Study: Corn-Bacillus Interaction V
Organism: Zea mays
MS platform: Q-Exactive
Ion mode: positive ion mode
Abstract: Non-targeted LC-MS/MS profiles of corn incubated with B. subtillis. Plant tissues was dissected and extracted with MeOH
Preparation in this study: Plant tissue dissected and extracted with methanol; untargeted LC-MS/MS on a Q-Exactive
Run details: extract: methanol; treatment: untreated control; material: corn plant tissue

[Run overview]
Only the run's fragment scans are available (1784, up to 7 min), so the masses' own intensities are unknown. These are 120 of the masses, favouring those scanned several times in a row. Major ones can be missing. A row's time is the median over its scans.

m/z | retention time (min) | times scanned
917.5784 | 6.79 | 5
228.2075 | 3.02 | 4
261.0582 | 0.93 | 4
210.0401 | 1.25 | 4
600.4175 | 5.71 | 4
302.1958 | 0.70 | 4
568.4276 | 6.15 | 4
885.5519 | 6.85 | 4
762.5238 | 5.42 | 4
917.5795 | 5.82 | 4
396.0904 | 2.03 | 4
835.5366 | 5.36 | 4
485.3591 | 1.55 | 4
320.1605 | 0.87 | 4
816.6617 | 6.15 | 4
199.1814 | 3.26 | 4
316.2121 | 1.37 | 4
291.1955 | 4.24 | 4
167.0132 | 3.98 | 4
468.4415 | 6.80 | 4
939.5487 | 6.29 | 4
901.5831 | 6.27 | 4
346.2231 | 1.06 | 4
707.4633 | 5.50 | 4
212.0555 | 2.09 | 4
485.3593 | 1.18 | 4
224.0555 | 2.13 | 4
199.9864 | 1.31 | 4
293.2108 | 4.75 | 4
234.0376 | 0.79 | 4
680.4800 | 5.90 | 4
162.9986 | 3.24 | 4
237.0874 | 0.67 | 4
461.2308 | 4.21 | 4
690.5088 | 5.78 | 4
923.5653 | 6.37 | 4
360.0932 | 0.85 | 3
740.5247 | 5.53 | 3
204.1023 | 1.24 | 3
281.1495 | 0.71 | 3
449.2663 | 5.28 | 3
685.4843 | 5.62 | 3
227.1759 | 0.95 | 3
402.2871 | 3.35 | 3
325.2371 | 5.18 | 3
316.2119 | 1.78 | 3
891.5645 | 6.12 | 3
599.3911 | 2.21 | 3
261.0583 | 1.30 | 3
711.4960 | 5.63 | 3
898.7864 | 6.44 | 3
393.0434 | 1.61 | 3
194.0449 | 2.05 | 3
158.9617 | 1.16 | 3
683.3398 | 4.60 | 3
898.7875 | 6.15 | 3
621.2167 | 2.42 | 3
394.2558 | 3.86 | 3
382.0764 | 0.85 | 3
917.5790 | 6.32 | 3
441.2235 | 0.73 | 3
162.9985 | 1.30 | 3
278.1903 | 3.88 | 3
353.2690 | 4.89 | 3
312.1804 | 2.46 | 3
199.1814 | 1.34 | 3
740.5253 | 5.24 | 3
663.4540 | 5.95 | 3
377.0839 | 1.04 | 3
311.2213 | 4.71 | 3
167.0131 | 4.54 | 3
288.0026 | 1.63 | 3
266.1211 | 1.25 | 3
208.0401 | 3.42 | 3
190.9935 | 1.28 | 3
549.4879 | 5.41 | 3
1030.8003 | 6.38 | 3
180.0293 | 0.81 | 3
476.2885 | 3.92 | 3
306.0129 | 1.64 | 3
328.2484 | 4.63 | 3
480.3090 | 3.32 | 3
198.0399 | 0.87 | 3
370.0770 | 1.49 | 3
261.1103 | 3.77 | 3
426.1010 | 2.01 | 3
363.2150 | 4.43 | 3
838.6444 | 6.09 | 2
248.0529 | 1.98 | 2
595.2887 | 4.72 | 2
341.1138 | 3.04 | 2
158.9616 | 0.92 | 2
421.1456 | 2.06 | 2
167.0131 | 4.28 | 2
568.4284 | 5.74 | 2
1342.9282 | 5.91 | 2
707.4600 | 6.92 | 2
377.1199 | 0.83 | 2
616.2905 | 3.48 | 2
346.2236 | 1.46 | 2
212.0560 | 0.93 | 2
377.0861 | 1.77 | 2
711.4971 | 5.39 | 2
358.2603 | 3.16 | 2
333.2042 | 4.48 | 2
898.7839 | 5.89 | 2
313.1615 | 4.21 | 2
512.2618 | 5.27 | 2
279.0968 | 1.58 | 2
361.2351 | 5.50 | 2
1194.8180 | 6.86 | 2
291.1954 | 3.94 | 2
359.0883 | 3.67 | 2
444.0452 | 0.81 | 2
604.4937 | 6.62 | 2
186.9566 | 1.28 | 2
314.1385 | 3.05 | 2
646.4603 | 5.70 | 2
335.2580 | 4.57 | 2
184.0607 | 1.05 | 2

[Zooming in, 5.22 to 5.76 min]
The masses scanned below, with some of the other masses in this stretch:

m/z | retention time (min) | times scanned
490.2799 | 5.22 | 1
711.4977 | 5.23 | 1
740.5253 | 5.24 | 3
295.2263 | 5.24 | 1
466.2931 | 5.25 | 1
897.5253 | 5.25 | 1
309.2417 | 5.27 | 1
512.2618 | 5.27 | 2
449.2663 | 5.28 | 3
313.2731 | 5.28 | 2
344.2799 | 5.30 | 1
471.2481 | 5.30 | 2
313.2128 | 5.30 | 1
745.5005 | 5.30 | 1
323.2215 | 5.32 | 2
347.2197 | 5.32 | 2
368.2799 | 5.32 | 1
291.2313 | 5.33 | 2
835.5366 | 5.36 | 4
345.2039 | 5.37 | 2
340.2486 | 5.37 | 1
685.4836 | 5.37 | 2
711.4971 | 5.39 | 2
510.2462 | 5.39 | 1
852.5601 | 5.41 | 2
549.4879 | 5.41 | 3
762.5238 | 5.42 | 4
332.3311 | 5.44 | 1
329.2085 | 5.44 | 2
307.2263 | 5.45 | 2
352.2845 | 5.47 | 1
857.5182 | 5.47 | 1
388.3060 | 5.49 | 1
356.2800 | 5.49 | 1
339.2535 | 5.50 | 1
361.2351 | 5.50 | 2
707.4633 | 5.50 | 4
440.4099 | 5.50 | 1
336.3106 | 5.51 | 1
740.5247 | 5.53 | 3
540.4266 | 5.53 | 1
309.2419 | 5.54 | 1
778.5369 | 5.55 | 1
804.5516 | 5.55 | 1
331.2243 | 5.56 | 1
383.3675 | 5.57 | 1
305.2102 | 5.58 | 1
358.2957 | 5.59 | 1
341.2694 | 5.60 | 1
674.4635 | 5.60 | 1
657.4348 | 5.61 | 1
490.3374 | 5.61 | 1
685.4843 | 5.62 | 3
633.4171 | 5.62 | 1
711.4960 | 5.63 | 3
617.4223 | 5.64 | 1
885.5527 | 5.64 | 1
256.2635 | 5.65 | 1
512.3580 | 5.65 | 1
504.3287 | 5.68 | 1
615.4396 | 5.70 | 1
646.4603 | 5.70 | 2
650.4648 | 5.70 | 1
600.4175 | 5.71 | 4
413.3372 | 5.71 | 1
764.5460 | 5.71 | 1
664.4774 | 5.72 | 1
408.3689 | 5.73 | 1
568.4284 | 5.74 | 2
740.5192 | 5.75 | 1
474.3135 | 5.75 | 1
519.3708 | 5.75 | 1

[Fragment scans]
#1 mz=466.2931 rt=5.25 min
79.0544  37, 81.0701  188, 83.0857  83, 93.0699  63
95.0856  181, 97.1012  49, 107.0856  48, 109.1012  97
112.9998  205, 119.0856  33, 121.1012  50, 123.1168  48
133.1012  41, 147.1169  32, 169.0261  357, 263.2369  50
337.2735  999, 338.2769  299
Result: [M+NH4]+ of C22H41O7P; a weak lead is CCCCCC=CCC=CCCCCCCCC(=O)OCC(O)COP(=O)(O)OC or something close to it. Confidence 0.52. Class: Glycerophospholipids.
Peaks: 337.2735 = C21H37O3+; 263.2369 = C18H31O+; 169.0261 = C4H10O5P+; 133.1012 = C10H13+; 123.1168 = C9H15+; 121.1012 = C9H13+; 112.9998 = CH6O4P+; 109.1012 = C8H13+; 107.0856 = C8H11+; 97.1012 = C7H13+; 95.0856 = C7H11+; 93.0699 = C7H9+; 83.0857 = C6H11+; 81.0701 = C6H9+

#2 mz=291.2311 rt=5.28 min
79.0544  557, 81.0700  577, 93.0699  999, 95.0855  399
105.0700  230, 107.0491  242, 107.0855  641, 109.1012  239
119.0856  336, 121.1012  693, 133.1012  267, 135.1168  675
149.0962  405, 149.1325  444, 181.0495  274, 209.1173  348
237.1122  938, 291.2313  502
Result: The ion is C19H31O2+. Confidence 0.94.
Peaks: 291.2313 = C19H31O2+ precursor; 149.1325 = C11H17+; 149.0962 = C10H13O+; 135.1168 = C10H15+; 133.1012 = C10H13+; 121.1012 = C9H13+; 119.0856 = C9H11+; 109.1012 = C8H13+; 107.0855 = C8H11+; 107.0491 = C7H7O+; 105.0700 = C8H9+; 95.0855 = C7H11+; 93.0699 = C7H9+; 81.0700 = C6H9+; 79.0544 = C6H7+

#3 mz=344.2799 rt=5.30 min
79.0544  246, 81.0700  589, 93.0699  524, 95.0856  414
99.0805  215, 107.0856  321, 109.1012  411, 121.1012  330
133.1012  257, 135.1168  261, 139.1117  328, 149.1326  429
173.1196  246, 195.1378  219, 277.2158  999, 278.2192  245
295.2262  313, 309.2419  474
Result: The ion is C19H38NO4+. Confidence 1.00.
Peaks: 309.2419 = C19H33O3+ (H2O + NH3 lost); 295.2262 = C18H31O3+; 277.2158 = C18H29O2+; 173.1196 = C12H15N+•; 149.1326 = C11H17+; 139.1117 = C9H15O+; 135.1168 = C10H15+; 133.1012 = C10H13+; 121.1012 = C9H13+; 109.1012 = C8H13+; 107.0856 = C8H11+; 99.0805 = C6H11O+; 95.0856 = C7H11+; 93.0699 = C7H9+; 81.0700 = C6H9+; 79.0544 = C6H7+

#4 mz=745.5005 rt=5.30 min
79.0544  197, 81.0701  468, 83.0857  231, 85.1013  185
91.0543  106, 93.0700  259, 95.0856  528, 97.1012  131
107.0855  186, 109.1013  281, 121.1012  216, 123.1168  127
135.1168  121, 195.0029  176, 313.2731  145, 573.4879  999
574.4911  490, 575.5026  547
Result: Ion C40H74O10P+, likely [M+H]+ of C40H73O10P; structure open. Confidence 0.97. Class: Glycerophospholipids.
Peaks: 575.5026 = C37H67O4+; 573.4879 = C37H65O4+; 313.2731 = C19H37O3+; 135.1168 = C10H15+; 123.1168 = C9H15+; 121.1012 = C9H13+; 109.1013 = C8H13+; 107.0855 = C8H11+; 97.1012 = C7H13+; 95.0856 = C7H11+; 93.0700 = C7H9+; 91.0543 = C7H7+; 85.1013 = C6H13+; 83.0857 = C6H11+; 81.0701 = C6H9+; 79.0544 = C6H7+

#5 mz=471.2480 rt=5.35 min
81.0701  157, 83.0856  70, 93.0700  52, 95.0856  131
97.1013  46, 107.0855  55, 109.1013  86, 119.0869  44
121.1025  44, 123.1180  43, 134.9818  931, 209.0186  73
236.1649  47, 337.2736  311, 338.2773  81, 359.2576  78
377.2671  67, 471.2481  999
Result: Elutes with scan 1, and the two masses fit one molecule, C22H41O7P, as [M+NH4]+ there and [M+Na]+ here. The ion is then C22H41NaO7P+.
Peaks: 471.2481 = C22H41NaO7P+ precursor; 377.2671 = C21H38NaO4+ (CH3O3P lost); 359.2576 = C21H36NaO3+; 209.0186 = C4H11NaO6P+; 134.9818 = CH5NaO4P+; 109.1013 = C8H13+; 107.0855 = C8H11+; 97.1013 = C7H13+; 95.0856 = C7H11+; 93.0700 = C7H9+; 83.0856 = C6H11+; 81.0701 = C6H9+
Possible structures for C22H41O7P [M+Na]+ (probability): 43% CCCCCC=CCC=CCCCCCCCC(=O)OCC(O)COP(=O)(O)OC; 6% CCCCCC=CCC=CCCCCCCCC(=O)OC(CO)COP(=O)(O)OC (in silico); 51% something else

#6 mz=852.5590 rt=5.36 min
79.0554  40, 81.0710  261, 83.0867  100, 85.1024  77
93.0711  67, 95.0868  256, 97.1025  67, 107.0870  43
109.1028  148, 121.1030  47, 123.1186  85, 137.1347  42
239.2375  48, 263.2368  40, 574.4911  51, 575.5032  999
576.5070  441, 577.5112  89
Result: Fragments are those of a phosphatidylinositol. Mass fits PI 34:2, C43H79O13P, as [M+NH4]+.
Peaks: 575.5032 = C37H67O4+; 263.2368 = C18H31O+; 239.2375 = C16H31O+

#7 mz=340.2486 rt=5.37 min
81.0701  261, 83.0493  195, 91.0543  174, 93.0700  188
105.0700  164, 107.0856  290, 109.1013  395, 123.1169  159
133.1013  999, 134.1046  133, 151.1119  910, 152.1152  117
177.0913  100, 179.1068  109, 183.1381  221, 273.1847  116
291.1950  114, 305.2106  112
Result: Ion C19H34NO4+, likely [M+NH4]+ of C19H30O4; structure open. Confidence 0.98.
Peaks: 305.2106 = C19H29O3+ (H2O + NH3 lost); 291.1950 = C18H27O3+; 273.1847 = C18H25O2+; 183.1381 = C11H19O2+; 179.1068 = C11H15O2+; 177.0913 = C11H13O2+; 151.1119 = C10H15O+; 133.1013 = C10H13+; 123.1169 = C9H15+; 109.1013 = C8H13+; 107.0856 = C8H11+; 105.0700 = C8H9+; 93.0700 = C7H9+; 91.0543 = C7H7+; 83.0493 = C5H7O+; 81.0701 = C6H9+

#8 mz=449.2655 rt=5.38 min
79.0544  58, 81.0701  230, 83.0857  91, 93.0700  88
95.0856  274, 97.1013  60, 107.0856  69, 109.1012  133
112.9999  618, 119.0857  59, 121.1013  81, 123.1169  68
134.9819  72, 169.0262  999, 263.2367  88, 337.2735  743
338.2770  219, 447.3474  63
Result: Elutes with scan 1, and the two masses fit one molecule, C22H41O7P, as [M+NH4]+ there and [M+H]+ here. That would make the ion C22H42O7P+.
Peaks: 337.2735 = C21H37O3+; 263.2367 = C18H31O+; 169.0262 = C4H10O5P+; 123.1169 = C9H15+; 121.1013 = C9H13+; 119.0857 = C9H11+; 112.9999 = CH6O4P+; 109.1012 = C8H13+; 107.0856 = C8H11+; 97.1013 = C7H13+; 95.0856 = C7H11+; 93.0700 = C7H9+; 83.0857 = C6H11+; 81.0701 = C6H9+; 79.0544 = C6H7+
Possible structures for C22H41O7P [M+H]+ (probability): 44% CCCCCC=CCC=CCCCCCCCC(=O)OCC(O)COP(=O)(O)OC; 5% CCCCCC=CCC=CCCCCCCCC(=O)OC(CO)COP(=O)(O)OC (in silico); 51% something else

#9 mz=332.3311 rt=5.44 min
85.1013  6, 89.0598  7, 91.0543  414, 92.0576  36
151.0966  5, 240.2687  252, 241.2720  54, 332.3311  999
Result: [M]+ of C23H42N: Benzyl-dimethyl-tetradecylammonium, CCCCCCCCCCCCCC[N+](C)(C)Cc1ccccc1, or an isomer much like it. Confidence 0.94. Class: Benzene and substituted derivatives.
Peaks: 332.3311 = C23H42N+ precursor; 240.2687 = C16H34N+ (C7H8 lost); 91.0543 = C7H7+

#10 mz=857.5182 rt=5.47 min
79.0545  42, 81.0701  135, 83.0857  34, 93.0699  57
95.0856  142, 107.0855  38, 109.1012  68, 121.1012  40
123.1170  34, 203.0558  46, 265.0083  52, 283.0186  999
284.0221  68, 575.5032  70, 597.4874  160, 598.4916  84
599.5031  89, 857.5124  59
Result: Elutes with scan 6, and together they fit one molecule, C43H79O13P, as [M+NH4]+ there and [M+Na]+ here. Lipid PI 34:2 (C43H79O13P, [M+Na]+); chains and positions are not fixed. Confidence 0.95.
Peaks: 857.5124 = C43H79NaO13P+ precursor; 283.0186 = C6H13NaO9P+; 265.0083 = C6H11NaO8P+; 203.0558 = C8H11O6+; 121.1012 = C9H13+; 109.1012 = C8H13+; 95.0856 = C7H11+; 93.0699 = C7H9+; 81.0701 = C6H9+; 79.0545 = C6H7+

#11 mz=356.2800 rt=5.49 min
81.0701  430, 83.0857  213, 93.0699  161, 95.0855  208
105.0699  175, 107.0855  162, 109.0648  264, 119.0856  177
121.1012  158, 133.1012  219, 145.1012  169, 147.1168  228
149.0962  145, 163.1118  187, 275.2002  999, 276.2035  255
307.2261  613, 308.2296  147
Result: Ion C20H38NO4+, likely [M+NH4]+ of C20H34O4; structure open. Confidence 0.93.
Peaks: 307.2261 = C19H31O3+; 275.2002 = C18H27O2+; 163.1118 = C11H15O+; 149.0962 = C10H13O+; 147.1168 = C11H15+; 145.1012 = C11H13+; 133.1012 = C10H13+; 121.1012 = C9H13+; 119.0856 = C9H11+; 109.0648 = C7H9O+; 107.0855 = C8H11+; 105.0699 = C8H9+; 95.0855 = C7H11+; 93.0699 = C7H9+; 83.0857 = C6H11+; 81.0701 = C6H9+

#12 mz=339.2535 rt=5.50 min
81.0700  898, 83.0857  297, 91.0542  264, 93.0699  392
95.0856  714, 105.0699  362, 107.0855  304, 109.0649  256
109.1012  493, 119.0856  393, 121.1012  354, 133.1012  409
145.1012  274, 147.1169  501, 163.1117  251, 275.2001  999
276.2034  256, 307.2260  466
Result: Comes out with scan 11, and together they fit one molecule, C20H34O4, as [M+NH4]+ there and [M+H]+ here. So this ion is probably C20H35O4+.
Peaks: 307.2260 = C19H31O3+ (CH4O lost); 275.2001 = C18H27O2+; 163.1117 = C11H15O+; 147.1169 = C11H15+; 145.1012 = C11H13+; 133.1012 = C10H13+; 121.1012 = C9H13+; 119.0856 = C9H11+; 109.1012 = C8H13+; 109.0649 = C7H9O+; 107.0855 = C8H11+; 105.0699 = C8H9+; 95.0856 = C7H11+; 93.0699 = C7H9+; 91.0542 = C7H7+; 83.0857 = C6H11+; 81.0700 = C6H9+

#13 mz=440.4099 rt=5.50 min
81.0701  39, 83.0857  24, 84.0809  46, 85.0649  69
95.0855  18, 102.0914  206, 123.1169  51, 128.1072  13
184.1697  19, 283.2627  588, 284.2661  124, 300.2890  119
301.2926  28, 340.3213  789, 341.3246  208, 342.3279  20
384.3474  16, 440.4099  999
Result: Ion C27H54NO3+, likely [M+H]+ of C27H53NO3; structure open. Confidence 0.95.
Peaks: 440.4099 = C27H54NO3+ precursor; 340.3213 = C21H42NO2+; 300.2890 = C18H38NO2+; 283.2627 = C18H35O2+; 123.1169 = C9H15+; 102.0914 = C5H12NO+; 85.0649 = C5H9O+; 84.0809 = C5H10N+; 81.0701 = C6H9+
Possible structures for C27H53NO3 [M+H]+ (probability): 20% CCCCCCCCCCCCCCCC(=O)OCCN1C(C)(C)CC(O)CC1(C)C (in silico); 80% something else

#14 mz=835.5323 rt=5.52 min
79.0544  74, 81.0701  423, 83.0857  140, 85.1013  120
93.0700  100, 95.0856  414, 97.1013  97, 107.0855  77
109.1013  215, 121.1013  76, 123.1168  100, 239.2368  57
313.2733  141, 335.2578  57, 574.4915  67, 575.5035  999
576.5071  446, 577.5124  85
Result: Comes out with scan 6, and together they fit one molecule, C43H79O13P, as [M+NH4]+ there and [M+H]+ here. That would make the ion C43H80O13P+.
Peaks: 575.5035 = C37H67O4+; 335.2578 = C21H35O3+; 313.2733 = C19H37O3+; 239.2368 = C16H31O+; 123.1168 = C9H15+; 121.1013 = C9H13+; 109.1013 = C8H13+; 107.0855 = C8H11+; 97.1013 = C7H13+; 95.0856 = C7H11+; 93.0700 = C7H9+; 85.1013 = C6H13+; 83.0857 = C6H11+; 81.0701 = C6H9+; 79.0544 = C6H7+

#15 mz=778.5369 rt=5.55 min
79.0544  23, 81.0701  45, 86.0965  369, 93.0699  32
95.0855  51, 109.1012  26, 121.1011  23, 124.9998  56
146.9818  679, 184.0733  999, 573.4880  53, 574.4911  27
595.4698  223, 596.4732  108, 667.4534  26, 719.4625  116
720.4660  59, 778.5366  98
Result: The ion is C42H78NNaO8P+. Confidence 0.97. Class: Glycerophospholipids.
Peaks: 778.5366 = C42H78NNaO8P+ precursor; 719.4625 = C39H69NaO8P+ (C3H9N lost); 146.9818 = C2H5NaO4P+; 95.0855 = C7H11+; 86.0965 = C5H12N+; 81.0701 = C6H9+

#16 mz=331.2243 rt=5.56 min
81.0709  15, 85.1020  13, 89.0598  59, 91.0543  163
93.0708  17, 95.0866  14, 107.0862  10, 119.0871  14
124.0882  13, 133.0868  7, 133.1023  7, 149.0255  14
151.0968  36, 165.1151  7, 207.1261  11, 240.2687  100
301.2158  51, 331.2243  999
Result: Tentatively the lipid FA 18:3;O methyl ester (C19H32O3, [M+Na]+). Another ion of the same compound would help confirm this. Confidence 0.60.
Peaks: 331.2243 = C19H32NaO3+ precursor; 301.2158 = C18H30NaO2+ (CH2O lost); 133.1023 = C10H13+; 107.0862 = C8H11+; 93.0708 = C7H9+; 91.0543 = C7H7+; 85.1020 = C6H13+; 81.0709 = C6H9+

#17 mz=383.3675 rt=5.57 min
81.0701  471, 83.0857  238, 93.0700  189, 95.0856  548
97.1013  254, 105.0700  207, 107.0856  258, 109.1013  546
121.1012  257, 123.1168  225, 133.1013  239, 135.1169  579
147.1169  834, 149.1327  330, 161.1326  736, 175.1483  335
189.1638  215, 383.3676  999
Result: The ion is C28H47+. Confidence 1.00. Class: Steroids and steroid derivatives.
Peaks: 383.3676 = C28H47+ precursor; 189.1638 = C14H21+; 175.1483 = C13H19+; 161.1326 = C12H17+; 149.1327 = C11H17+; 147.1169 = C11H15+; 135.1169 = C10H15+; 133.1013 = C10H13+; 123.1168 = C9H15+; 121.1012 = C9H13+; 109.1013 = C8H13+; 107.0856 = C8H11+; 105.0700 = C8H9+; 97.1013 = C7H13+; 95.0856 = C7H11+; 93.0700 = C7H9+; 83.0857 = C6H11+; 81.0701 = C6H9+
Possible structures (probability): 26% Campesterol, CC(C)C(C)CCC(C)C1CCC2C3CC=C4CC(O)CCC4(C)C3CCC12C as [M+H-H2O]+; 4% 6alpha-hydroxycampestanol, CC(C)C(C)CCC(C)C1CCC2C3CC(O)C4CC(O)CCC4(C)C3CCC12C as [M+H-2H2O]+; 70% something else

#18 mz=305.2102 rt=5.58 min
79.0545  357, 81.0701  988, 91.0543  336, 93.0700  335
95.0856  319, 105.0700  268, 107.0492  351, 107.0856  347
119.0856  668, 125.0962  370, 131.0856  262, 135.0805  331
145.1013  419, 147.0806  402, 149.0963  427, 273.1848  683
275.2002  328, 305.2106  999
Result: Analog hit: FA 18:3;O2 | [M+H-H2O]+ | delta +12.0000 | +C. That gives C19H29O3+. The formula is firmer than the structure.
Peaks: 305.2106 = C19H29O3+ precursor; 275.2002 = C18H27O2+ (CH2O lost); 149.0963 = C10H13O+; 147.0806 = C10H11O+; 145.1013 = C11H13+; 135.0805 = C9H11O+; 131.0856 = C10H11+; 125.0962 = C8H13O+; 119.0856 = C9H11+; 107.0856 = C8H11+; 107.0492 = C7H7O+; 105.0700 = C8H9+; 95.0856 = C7H11+; 93.0700 = C7H9+; 91.0543 = C7H7+; 81.0701 = C6H9+; 79.0545 = C6H7+

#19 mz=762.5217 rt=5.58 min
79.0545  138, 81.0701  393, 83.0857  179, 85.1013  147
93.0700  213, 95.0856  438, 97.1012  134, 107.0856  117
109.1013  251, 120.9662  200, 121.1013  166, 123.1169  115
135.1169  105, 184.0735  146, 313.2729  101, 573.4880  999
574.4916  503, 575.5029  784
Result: Small ions: 135.1169 C10H15+, 123.1169 C9H15+, 121.1013 C9H13+, 109.1013 C8H13+, 107.0856 C8H11+, 97.1012 C7H13+, 95.0856 C7H11+, 93.0700 C7H9+, 85.1013 C6H13+, 83.0857 C6H11+, 81.0701 C6H9+, 79.0545 C6H7+.

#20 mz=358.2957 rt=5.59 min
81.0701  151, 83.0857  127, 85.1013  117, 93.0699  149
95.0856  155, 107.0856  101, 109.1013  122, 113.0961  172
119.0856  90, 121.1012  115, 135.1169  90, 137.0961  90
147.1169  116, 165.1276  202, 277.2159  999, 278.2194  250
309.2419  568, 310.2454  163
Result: Ion C20H40NO4+, likely [M+NH4]+ of C20H36O4; structure open. Confidence 0.96.
Peaks: 309.2419 = C19H33O3+; 277.2159 = C18H29O2+; 165.1276 = C11H17O+; 147.1169 = C11H15+; 137.0961 = C9H13O+; 135.1169 = C10H15+; 121.1012 = C9H13+; 119.0856 = C9H11+; 113.0961 = C7H13O+; 109.1013 = C8H13+; 107.0856 = C8H11+; 95.0856 = C7H11+; 93.0699 = C7H9+; 85.1013 = C6H13+; 83.0857 = C6H11+; 81.0701 = C6H9+
Possible structures for C20H36O4 [M+NH4]+ (probability): 10% dimethyl (E)-octadec-9-enedioate, COC(=O)CCCCCCCC=CCCCCCCCC(=O)OC; 90% something else

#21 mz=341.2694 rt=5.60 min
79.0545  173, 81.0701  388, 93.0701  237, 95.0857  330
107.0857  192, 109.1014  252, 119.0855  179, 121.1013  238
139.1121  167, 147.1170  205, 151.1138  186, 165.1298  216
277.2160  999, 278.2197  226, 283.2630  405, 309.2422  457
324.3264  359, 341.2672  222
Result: Elutes with scan 20, and the two masses fit one molecule, C20H36O4, as [M+NH4]+ there and [M+H]+ here. So this ion is probably C20H37O4+.
Peaks: 341.2672 = C20H37O4+ precursor; 309.2422 = C19H33O3+ (CH4O lost); 283.2630 = C18H35O2+ (C2H2O2 lost); 277.2160 = C18H29O2+; 147.1170 = C11H15+; 139.1121 = C9H15O+; 121.1013 = C9H13+; 119.0855 = C9H11+; 109.1014 = C8H13+; 107.0857 = C8H11+; 95.0857 = C7H11+; 93.0701 = C7H9+; 81.0701 = C6H9+; 79.0545 = C6H7+

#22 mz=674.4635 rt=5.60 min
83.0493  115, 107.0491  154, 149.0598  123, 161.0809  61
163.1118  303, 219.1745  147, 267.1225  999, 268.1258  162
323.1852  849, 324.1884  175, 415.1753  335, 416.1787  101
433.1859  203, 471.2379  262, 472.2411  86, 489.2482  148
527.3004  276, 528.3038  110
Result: Likely CC(C)(C)c1cc(CCC(=O)OCC(CO)(CO)COC(=O)CCc2cc(C(C)(C)C)c(O)c(C(C)(C)C)c2)cc(C(C)(C)C)c1O (C39H60O8, [M+NH4]+). Confidence 0.76.
Peaks: 489.2482 = C27H37O8+; 433.1859 = C23H29O8+; 323.1852 = C18H27O5+; 267.1225 = C14H19O5+; 219.1745 = C15H23O+ (*Cc1cc(C(C)(C)C)c(O)c(C(C)(C)C)c1); 163.1118 = C11H15O+; 161.0809 = C7H13O4+; 149.0598 = C9H9O2+; 107.0491 = C7H7O+ hydroxybenzyl; 83.0493 = C5H7O+
Possible structures for C39H60O8 [M+NH4]+ (probability): 76% CC(C)(C)c1cc(CCC(=O)OCC(CO)(CO)COC(=O)CCc2cc(C(C)(C)C)c(O)c(C(C)(C)C)c2)cc(C(C)(C)C)c1O; 24% something else

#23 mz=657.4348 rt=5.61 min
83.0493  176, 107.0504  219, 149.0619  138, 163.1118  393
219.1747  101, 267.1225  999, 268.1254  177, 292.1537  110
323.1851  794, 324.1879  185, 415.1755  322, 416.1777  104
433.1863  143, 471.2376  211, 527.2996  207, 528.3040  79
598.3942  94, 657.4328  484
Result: Elutes with scan 22, and the two masses fit one molecule, C39H60O8, as [M+NH4]+ there and [M+H]+ here. Tentatively CC(C)(C)c1cc(CCC(=O)OCC(CO)(CO)COC(=O)CCc2cc(C(C)(C)C)c(O)c(C(C)(C)C)c2)cc(C(C)(C)C)c1O (C39H60O8, [M+H]+). Confidence 0.62. Class: Benzene and substituted derivatives.
Peaks: 657.4328 = C39H61O8+ precursor; 527.2996 = C31H43O7+; 471.2376 = C27H35O7+; 433.1863 = C23H29O8+; 415.1755 = C23H27O7+; 323.1851 = C18H27O5+; 267.1225 = C14H19O5+; 219.1747 = C15H23O+; 163.1118 = C11H15O+; 83.0493 = C5H7O+
Possible structures for C39H60O8 [M+H]+ (probability): 62% CC(C)(C)c1cc(CCC(=O)OCC(CO)(CO)COC(=O)CCc2cc(C(C)(C)C)c(O)c(C(C)(C)C)c2)cc(C(C)(C)C)c1O; 7% CC(C)(C)c1cc(CCC(=O)OCC(C)(COC(=O)CCc2cc(C(C)(C)C)c(O)c(C(C)(C)C)c2)C(O)O)cc(C(C)(C)C)c1O; 31% something else

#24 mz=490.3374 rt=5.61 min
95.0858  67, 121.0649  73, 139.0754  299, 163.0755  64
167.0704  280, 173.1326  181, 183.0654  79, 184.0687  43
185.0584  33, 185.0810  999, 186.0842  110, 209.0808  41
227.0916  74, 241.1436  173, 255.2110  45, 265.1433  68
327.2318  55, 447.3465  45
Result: Ion C25H48NO8+, likely [M+NH4]+ of C25H44O8; structure open. Confidence 0.89.
Peaks: 327.2318 = C22H31O2+; 265.1433 = C15H21O4+; 255.2110 = C19H27+; 241.1436 = C13H21O4+; 227.0916 = C11H15O5+; 209.0808 = C11H13O4+; 185.0810 = C9H13O4+; 183.0654 = C9H11O4+; 173.1326 = C13H17+; 167.0704 = C9H11O3+; 163.0755 = C10H11O2+; 139.0754 = C8H11O2+; 121.0649 = C8H9O+; 95.0858 = C7H11+

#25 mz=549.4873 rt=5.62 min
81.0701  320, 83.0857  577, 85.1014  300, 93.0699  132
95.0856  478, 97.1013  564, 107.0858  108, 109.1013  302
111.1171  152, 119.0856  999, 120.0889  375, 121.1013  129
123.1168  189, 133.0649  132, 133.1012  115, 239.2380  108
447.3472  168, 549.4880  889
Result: Ion formula probably C35H65O4+.
Peaks: 549.4880 = C35H65O4+ precursor; 239.2380 = C16H31O+; 133.1012 = C10H13+; 133.0649 = C9H9O+; 123.1168 = C9H15+; 121.1013 = C9H13+; 119.0856 = C9H11+; 111.1171 = C8H15+; 109.1013 = C8H13+; 107.0858 = C8H11+; 97.1013 = C7H13+; 95.0856 = C7H11+; 93.0699 = C7H9+; 85.1014 = C6H13+; 83.0857 = C6H11+; 81.0701 = C6H9+

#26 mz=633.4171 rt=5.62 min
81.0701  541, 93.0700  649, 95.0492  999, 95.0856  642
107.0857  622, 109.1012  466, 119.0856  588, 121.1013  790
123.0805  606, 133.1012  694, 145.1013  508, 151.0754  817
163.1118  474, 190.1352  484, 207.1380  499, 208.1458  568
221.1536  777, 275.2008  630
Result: Ion C31H62NaO11+, likely [M+Na]+ of C31H62O11; structure open. Another ion of the same compound would help confirm this. Confidence 0.78.
Peaks: 275.2008 = C18H27O2+; 221.1536 = C14H21O2+; 208.1458 = C13H20O2+•; 207.1380 = C13H19O2+; 190.1352 = C13H18O+•; 163.1118 = C11H15O+; 151.0754 = C9H11O2+; 145.1013 = C11H13+; 133.1012 = C10H13+; 123.0805 = C8H11O+; 121.1013 = C9H13+; 119.0856 = C9H11+; 109.1012 = C8H13+; 107.0857 = C8H11+; 95.0856 = C7H11+; 95.0492 = C6H7O+; 93.0700 = C7H9+; 81.0701 = C6H9+

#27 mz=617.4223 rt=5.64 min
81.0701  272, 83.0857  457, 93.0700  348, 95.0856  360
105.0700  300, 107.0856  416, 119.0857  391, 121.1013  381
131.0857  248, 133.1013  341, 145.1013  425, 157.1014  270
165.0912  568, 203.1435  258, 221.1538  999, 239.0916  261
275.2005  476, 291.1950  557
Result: Ion C40H57O5+, likely [M+H]+ of C40H56O5; structure open. This scan alone may not settle the call. Confidence 0.79.
Peaks: 291.1950 = C18H27O3+; 275.2005 = C18H27O2+; 239.0916 = C12H15O5+; 221.1538 = C14H21O2+; 203.1435 = C14H19O+; 165.0912 = C10H13O2+; 157.1014 = C12H13+; 145.1013 = C11H13+; 133.1013 = C10H13+; 131.0857 = C10H11+; 121.1013 = C9H13+; 119.0857 = C9H11+; 107.0856 = C8H11+; 105.0700 = C8H9+; 95.0856 = C7H11+; 93.0700 = C7H9+; 83.0857 = C6H11+; 81.0701 = C6H9+

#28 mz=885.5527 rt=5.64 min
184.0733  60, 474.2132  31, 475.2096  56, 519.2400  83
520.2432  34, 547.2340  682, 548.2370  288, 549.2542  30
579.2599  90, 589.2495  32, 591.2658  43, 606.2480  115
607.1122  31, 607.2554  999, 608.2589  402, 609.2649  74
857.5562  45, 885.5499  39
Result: Ion C55H73N4O6+, likely [M+H]+ of C55H72N4O6; structure open. Confidence 0.88. Class: Tetrapyrroles and derivatives.
Peaks: 885.5499 = C55H73N4O6+ precursor; 857.5562 = C54H73N4O5+ (CO lost); 607.2554 = C35H35N4O6+; 606.2480 = C35H34N4O6+•; 579.2599 = C34H35N4O5+; 547.2340 = C33H31N4O4+; 519.2400 = C32H31N4O3+; 475.2096 = C29H31O6+

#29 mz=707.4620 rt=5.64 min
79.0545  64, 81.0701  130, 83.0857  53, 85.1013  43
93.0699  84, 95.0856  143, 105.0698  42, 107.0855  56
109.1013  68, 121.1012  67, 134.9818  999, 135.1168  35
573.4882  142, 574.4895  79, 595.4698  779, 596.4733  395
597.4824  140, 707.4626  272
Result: Ion formula probably C38H69NaO8P+. This scan alone may not settle the call. Confidence 0.74.
Peaks: 707.4626 = C38H69NaO8P+ precursor; 597.4824 = C37H66NaO4+; 134.9818 = CH5NaO4P+; 121.1012 = C9H13+; 109.1013 = C8H13+; 107.0855 = C8H11+; 105.0698 = C8H9+; 95.0856 = C7H11+; 93.0699 = C7H9+; 85.1013 = C6H13+; 83.0857 = C6H11+; 81.0701 = C6H9+; 79.0545 = C6H7+
Possible structures for C38H69O8P [M+Na]+ (probability): 11% CCC=CCC=CCC=CCCCCCCCC(=O)OC(COC(=O)CCCCCCCCCCCCCCC)COP(=O)(O)OC; 4% CCCC=CCC=CCCCCCCCC(=O)OC(COC(=O)CCCCCCCC=CCCCCCCCC)COP(=O)(O)OC; 4% CCC=CCC=CCC=CCCCCCCCCCC(=O)OC(COC(=O)CCCCCCCCCCCCC)COP(=O)(O)OC; 81% something else

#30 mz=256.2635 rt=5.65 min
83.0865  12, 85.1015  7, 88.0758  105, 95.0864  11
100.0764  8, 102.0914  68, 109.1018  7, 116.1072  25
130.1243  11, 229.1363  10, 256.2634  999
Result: C16H33NO, [M+H]+: Palmitamide or an isomer (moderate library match). CCCCCCCCCCCCCCCC(N)=O Shorthand FA 16:0 amide. Chain, branch and double-bond positions are not determined. Compound class: Lipids and lipid-like molecules > Fatty Acyls.
Peaks: 256.2634 = C16H34NO+ precursor; 116.1072 = C6H14NO+; 109.1018 = C8H13+; 102.0914 = C5H12NO+; 100.0764 = C5H10NO+; 95.0864 = C7H11+; 88.0758 = C4H10NO+; 85.1015 = C6H13+; 83.0865 = C6H11+

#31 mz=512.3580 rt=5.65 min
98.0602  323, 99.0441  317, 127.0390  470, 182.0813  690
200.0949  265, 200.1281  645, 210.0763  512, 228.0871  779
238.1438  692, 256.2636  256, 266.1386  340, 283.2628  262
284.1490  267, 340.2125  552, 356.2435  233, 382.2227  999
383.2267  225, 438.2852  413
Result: Ion formula probably C28H50NO7+. Confidence 0.64.
Peaks: 438.2852 = C24H40NO6+ (C4H10O lost); 382.2227 = C20H32NO6+; 356.2435 = C19H34NO5+; 340.2125 = C18H30NO5+; 284.1490 = C14H22NO5+; 283.2628 = C18H35O2+; 266.1386 = C14H20NO4+; 256.2636 = C16H34NO+; 238.1438 = C13H20NO3+; 228.0871 = C10H14NO5+; 210.0763 = C10H12NO4+; 200.1281 = C10H18NO3+; 182.0813 = C9H12NO3+; 127.0390 = C6H7O3+; 99.0441 = C5H7O2+; 98.0602 = C5H8NO+

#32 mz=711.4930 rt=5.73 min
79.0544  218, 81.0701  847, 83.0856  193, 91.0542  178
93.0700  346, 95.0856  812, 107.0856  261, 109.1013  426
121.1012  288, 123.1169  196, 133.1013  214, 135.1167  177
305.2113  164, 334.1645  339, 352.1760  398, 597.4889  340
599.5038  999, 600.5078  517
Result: [M+H]+ of C40H71O8P; a weak lead is CCCCCC=CCC=CCCCCCCCC(=O)OCC(COP(=O)(O)OC)OC(=O)CCCCCCCC=CCC=CCCCCC or something close to it. Confidence 0.54.
Peaks: 599.5038 = C39H67O4+; 305.2113 = C19H29O3+; 135.1167 = C10H15+; 133.1013 = C10H13+; 123.1169 = C9H15+; 121.1012 = C9H13+; 109.1013 = C8H13+; 107.0856 = C8H11+; 95.0856 = C7H11+; 93.0700 = C7H9+; 91.0542 = C7H7+; 83.0856 = C6H11+; 81.0701 = C6H9+; 79.0544 = C6H7+

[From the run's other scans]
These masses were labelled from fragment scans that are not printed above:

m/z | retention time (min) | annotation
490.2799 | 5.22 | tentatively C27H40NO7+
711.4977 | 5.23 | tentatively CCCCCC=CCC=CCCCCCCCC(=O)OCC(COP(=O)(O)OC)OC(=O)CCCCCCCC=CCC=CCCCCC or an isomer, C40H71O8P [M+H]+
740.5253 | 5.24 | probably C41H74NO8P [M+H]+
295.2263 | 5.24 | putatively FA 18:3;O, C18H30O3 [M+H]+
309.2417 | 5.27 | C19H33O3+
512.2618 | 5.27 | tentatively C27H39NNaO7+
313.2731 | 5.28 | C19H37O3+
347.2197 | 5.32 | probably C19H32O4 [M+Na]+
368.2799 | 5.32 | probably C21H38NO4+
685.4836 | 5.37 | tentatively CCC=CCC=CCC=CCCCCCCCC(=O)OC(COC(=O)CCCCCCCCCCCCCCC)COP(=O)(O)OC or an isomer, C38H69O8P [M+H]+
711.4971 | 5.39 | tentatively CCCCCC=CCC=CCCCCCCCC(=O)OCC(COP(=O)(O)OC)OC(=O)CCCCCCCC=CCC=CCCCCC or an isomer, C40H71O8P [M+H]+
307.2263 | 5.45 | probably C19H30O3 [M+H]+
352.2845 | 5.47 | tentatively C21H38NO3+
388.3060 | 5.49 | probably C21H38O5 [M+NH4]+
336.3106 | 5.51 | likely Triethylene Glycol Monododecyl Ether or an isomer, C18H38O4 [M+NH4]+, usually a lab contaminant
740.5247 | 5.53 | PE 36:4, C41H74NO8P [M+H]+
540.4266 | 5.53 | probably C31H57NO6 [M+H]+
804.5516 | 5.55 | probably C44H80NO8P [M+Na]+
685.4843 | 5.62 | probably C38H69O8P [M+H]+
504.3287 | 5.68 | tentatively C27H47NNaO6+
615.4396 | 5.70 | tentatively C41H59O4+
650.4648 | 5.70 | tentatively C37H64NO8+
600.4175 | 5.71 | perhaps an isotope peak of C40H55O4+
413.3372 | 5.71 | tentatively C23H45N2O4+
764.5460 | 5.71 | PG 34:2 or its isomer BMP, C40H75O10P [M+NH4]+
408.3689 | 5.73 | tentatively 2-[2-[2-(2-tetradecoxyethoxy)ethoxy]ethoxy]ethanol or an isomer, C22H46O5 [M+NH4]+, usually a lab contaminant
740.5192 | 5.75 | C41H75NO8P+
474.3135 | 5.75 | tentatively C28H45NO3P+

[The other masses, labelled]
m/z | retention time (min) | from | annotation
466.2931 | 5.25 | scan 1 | tentatively CCCCCC=CCC=CCCCCCCCC(=O)OCC(O)COP(=O)(O)OC or an isomer, C22H41O7P [M+NH4]+
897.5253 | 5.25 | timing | probably [2M+H]+ of the molecule that gives 466.2931 (tentatively CCCCCC=CCC=CCCCCCCCC(=O)OCC(O)COP(=O)(O)OC or an isomer)
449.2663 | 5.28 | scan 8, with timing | probably [M+H]+ of the molecule that gives 466.2931 (tentatively CCCCCC=CCC=CCCCCCCCC(=O)OCC(O)COP(=O)(O)OC or an isomer)
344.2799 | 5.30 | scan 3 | C19H38NO4+
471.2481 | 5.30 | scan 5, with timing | probably [M+Na]+ of the molecule that gives 466.2931 (tentatively CCCCCC=CCC=CCCCCCCCC(=O)OCC(O)COP(=O)(O)OC or an isomer)
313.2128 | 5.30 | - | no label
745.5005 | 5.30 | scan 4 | probably C40H73O10P [M+H]+
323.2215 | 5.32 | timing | probably [M+H]+ of the molecule that gives 340.2486 (C19H30O4)
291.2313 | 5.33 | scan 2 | C19H31O2+
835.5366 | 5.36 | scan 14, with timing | probably [M+H]+ of the molecule that gives 852.5601 (PI 34:2)
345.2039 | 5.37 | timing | probably [M+Na]+ of the molecule that gives 340.2486 (C19H30O4)
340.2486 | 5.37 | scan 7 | probably C19H30O4 [M+NH4]+
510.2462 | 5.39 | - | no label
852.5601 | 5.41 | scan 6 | PI 34:2, C43H79O13P [M+NH4]+
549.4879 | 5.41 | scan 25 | tentatively C35H65O4+
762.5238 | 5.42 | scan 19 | no label
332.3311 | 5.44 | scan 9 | Benzyl-dimethyl-tetradecylammonium or an isomer, C23H42N [M]+, usually a lab contaminant
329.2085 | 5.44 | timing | probably [M+Na]+ of the molecule that gives 307.2263 (C19H30O3)
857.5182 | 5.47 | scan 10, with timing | probably [M+Na]+ of the molecule that gives 852.5601 (PI 34:2)
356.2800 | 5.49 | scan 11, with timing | probably [M+NH4]+ of the molecule that gives 339.2535 (C20H34O4)
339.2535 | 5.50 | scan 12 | probably C20H34O4 [M+H]+
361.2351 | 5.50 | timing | probably [M+Na]+ of the molecule that gives 339.2535 (C20H34O4)
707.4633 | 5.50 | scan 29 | tentatively C38H69NaO8P+
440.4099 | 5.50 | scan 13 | probably C27H53NO3 [M+H]+
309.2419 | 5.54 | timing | probably [M+H]+ of the molecule that gives 331.2243 (tentatively FA 18:3;O methyl ester)
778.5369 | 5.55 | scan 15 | C42H78NNaO8P+
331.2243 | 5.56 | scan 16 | tentatively FA 18:3;O methyl ester, C19H32O3 [M+Na]+
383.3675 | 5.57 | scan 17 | C28H47+
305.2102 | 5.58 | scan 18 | C19H29O3+
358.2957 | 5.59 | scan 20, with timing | probably [M+NH4]+ of the molecule that gives 341.2694 (C20H36O4)
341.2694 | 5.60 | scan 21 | probably C20H36O4 [M+H]+
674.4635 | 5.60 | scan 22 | likely CC(C)(C)c1cc(CCC(=O)OCC(CO)(CO)COC(=O)CCc2cc(C(C)(C)C)c(O)c(C(C)(C)C)c2)cc(C(C)(C)C)c1O, C39H60O8 [M+NH4]+, usually a lab contaminant
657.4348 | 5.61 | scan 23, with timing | probably [M+H]+ of the molecule that gives 674.4635 (C39H60O8), usually a lab contaminant
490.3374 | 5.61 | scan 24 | probably C25H44O8 [M+NH4]+
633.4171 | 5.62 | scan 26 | probably C31H62O11 [M+Na]+
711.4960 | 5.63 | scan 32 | tentatively CCCCCC=CCC=CCCCCCCCC(=O)OCC(COP(=O)(O)OC)OC(=O)CCCCCCCC=CCC=CCCCCC or an isomer, C40H71O8P [M+H]+
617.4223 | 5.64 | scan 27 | probably C40H56O5 [M+H]+
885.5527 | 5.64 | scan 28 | probably C55H72N4O6 [M+H]+
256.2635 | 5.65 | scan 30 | tentatively Palmitamide or an isomer, C16H33NO [M+H]+, usually a lab contaminant
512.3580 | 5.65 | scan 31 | tentatively C28H50NO7+
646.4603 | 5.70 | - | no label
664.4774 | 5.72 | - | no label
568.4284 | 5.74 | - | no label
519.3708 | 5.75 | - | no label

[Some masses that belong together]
- At 5.25 min, 4 masses probably come from one molecule, tentatively CCCCCC=CCC=CCCCCCCCC(=O)OCC(O)COP(=O)(O)OC or an isomer (C22H41O7P): 466.2931 [M+NH4]+, 449.2663 [M+H]+, 471.2481 [M+Na]+ and 897.5253 [2M+H]+.
- At 5.37 min, 3 masses probably come from one molecule, C19H30O4: 340.2486 [M+NH4]+, 323.2215 [M+H]+ and 345.2039 [M+Na]+.
- At 5.41 min, 3 masses probably come from one molecule, PI 34:2 (C43H79O13P): 852.5601 [M+NH4]+, 835.5366 [M+H]+ and 857.5182 [M+Na]+.
- At 5.45 min, 2 masses probably come from one molecule, C19H30O3: 307.2263 [M+H]+ and 329.2085 [M+Na]+.
- At 5.50 min, 3 masses probably come from one molecule, C20H34O4: 339.2535 [M+H]+, 361.2351 [M+Na]+ and 356.2800 [M+NH4]+.
- At 5.56 min, 2 masses probably come from one molecule, tentatively FA 18:3;O methyl ester (C19H32O3): 331.2243 [M+Na]+ and 309.2419 [M+H]+.
- At 5.60 min, 2 masses probably come from one molecule, C20H36O4: 341.2694 [M+H]+ and 358.2957 [M+NH4]+.
- At 5.60 min, 2 masses probably come from one molecule, likely CC(C)(C)c1cc(CCC(=O)OCC(CO)(CO)COC(=O)CCc2cc(C(C)(C)C)c(O)c(C(C)(C)C)c2)cc(C(C)(C)C)c1O (C39H60O8), usually a lab contaminant: 674.4635 [M+NH4]+ and 657.4348 [M+H]+.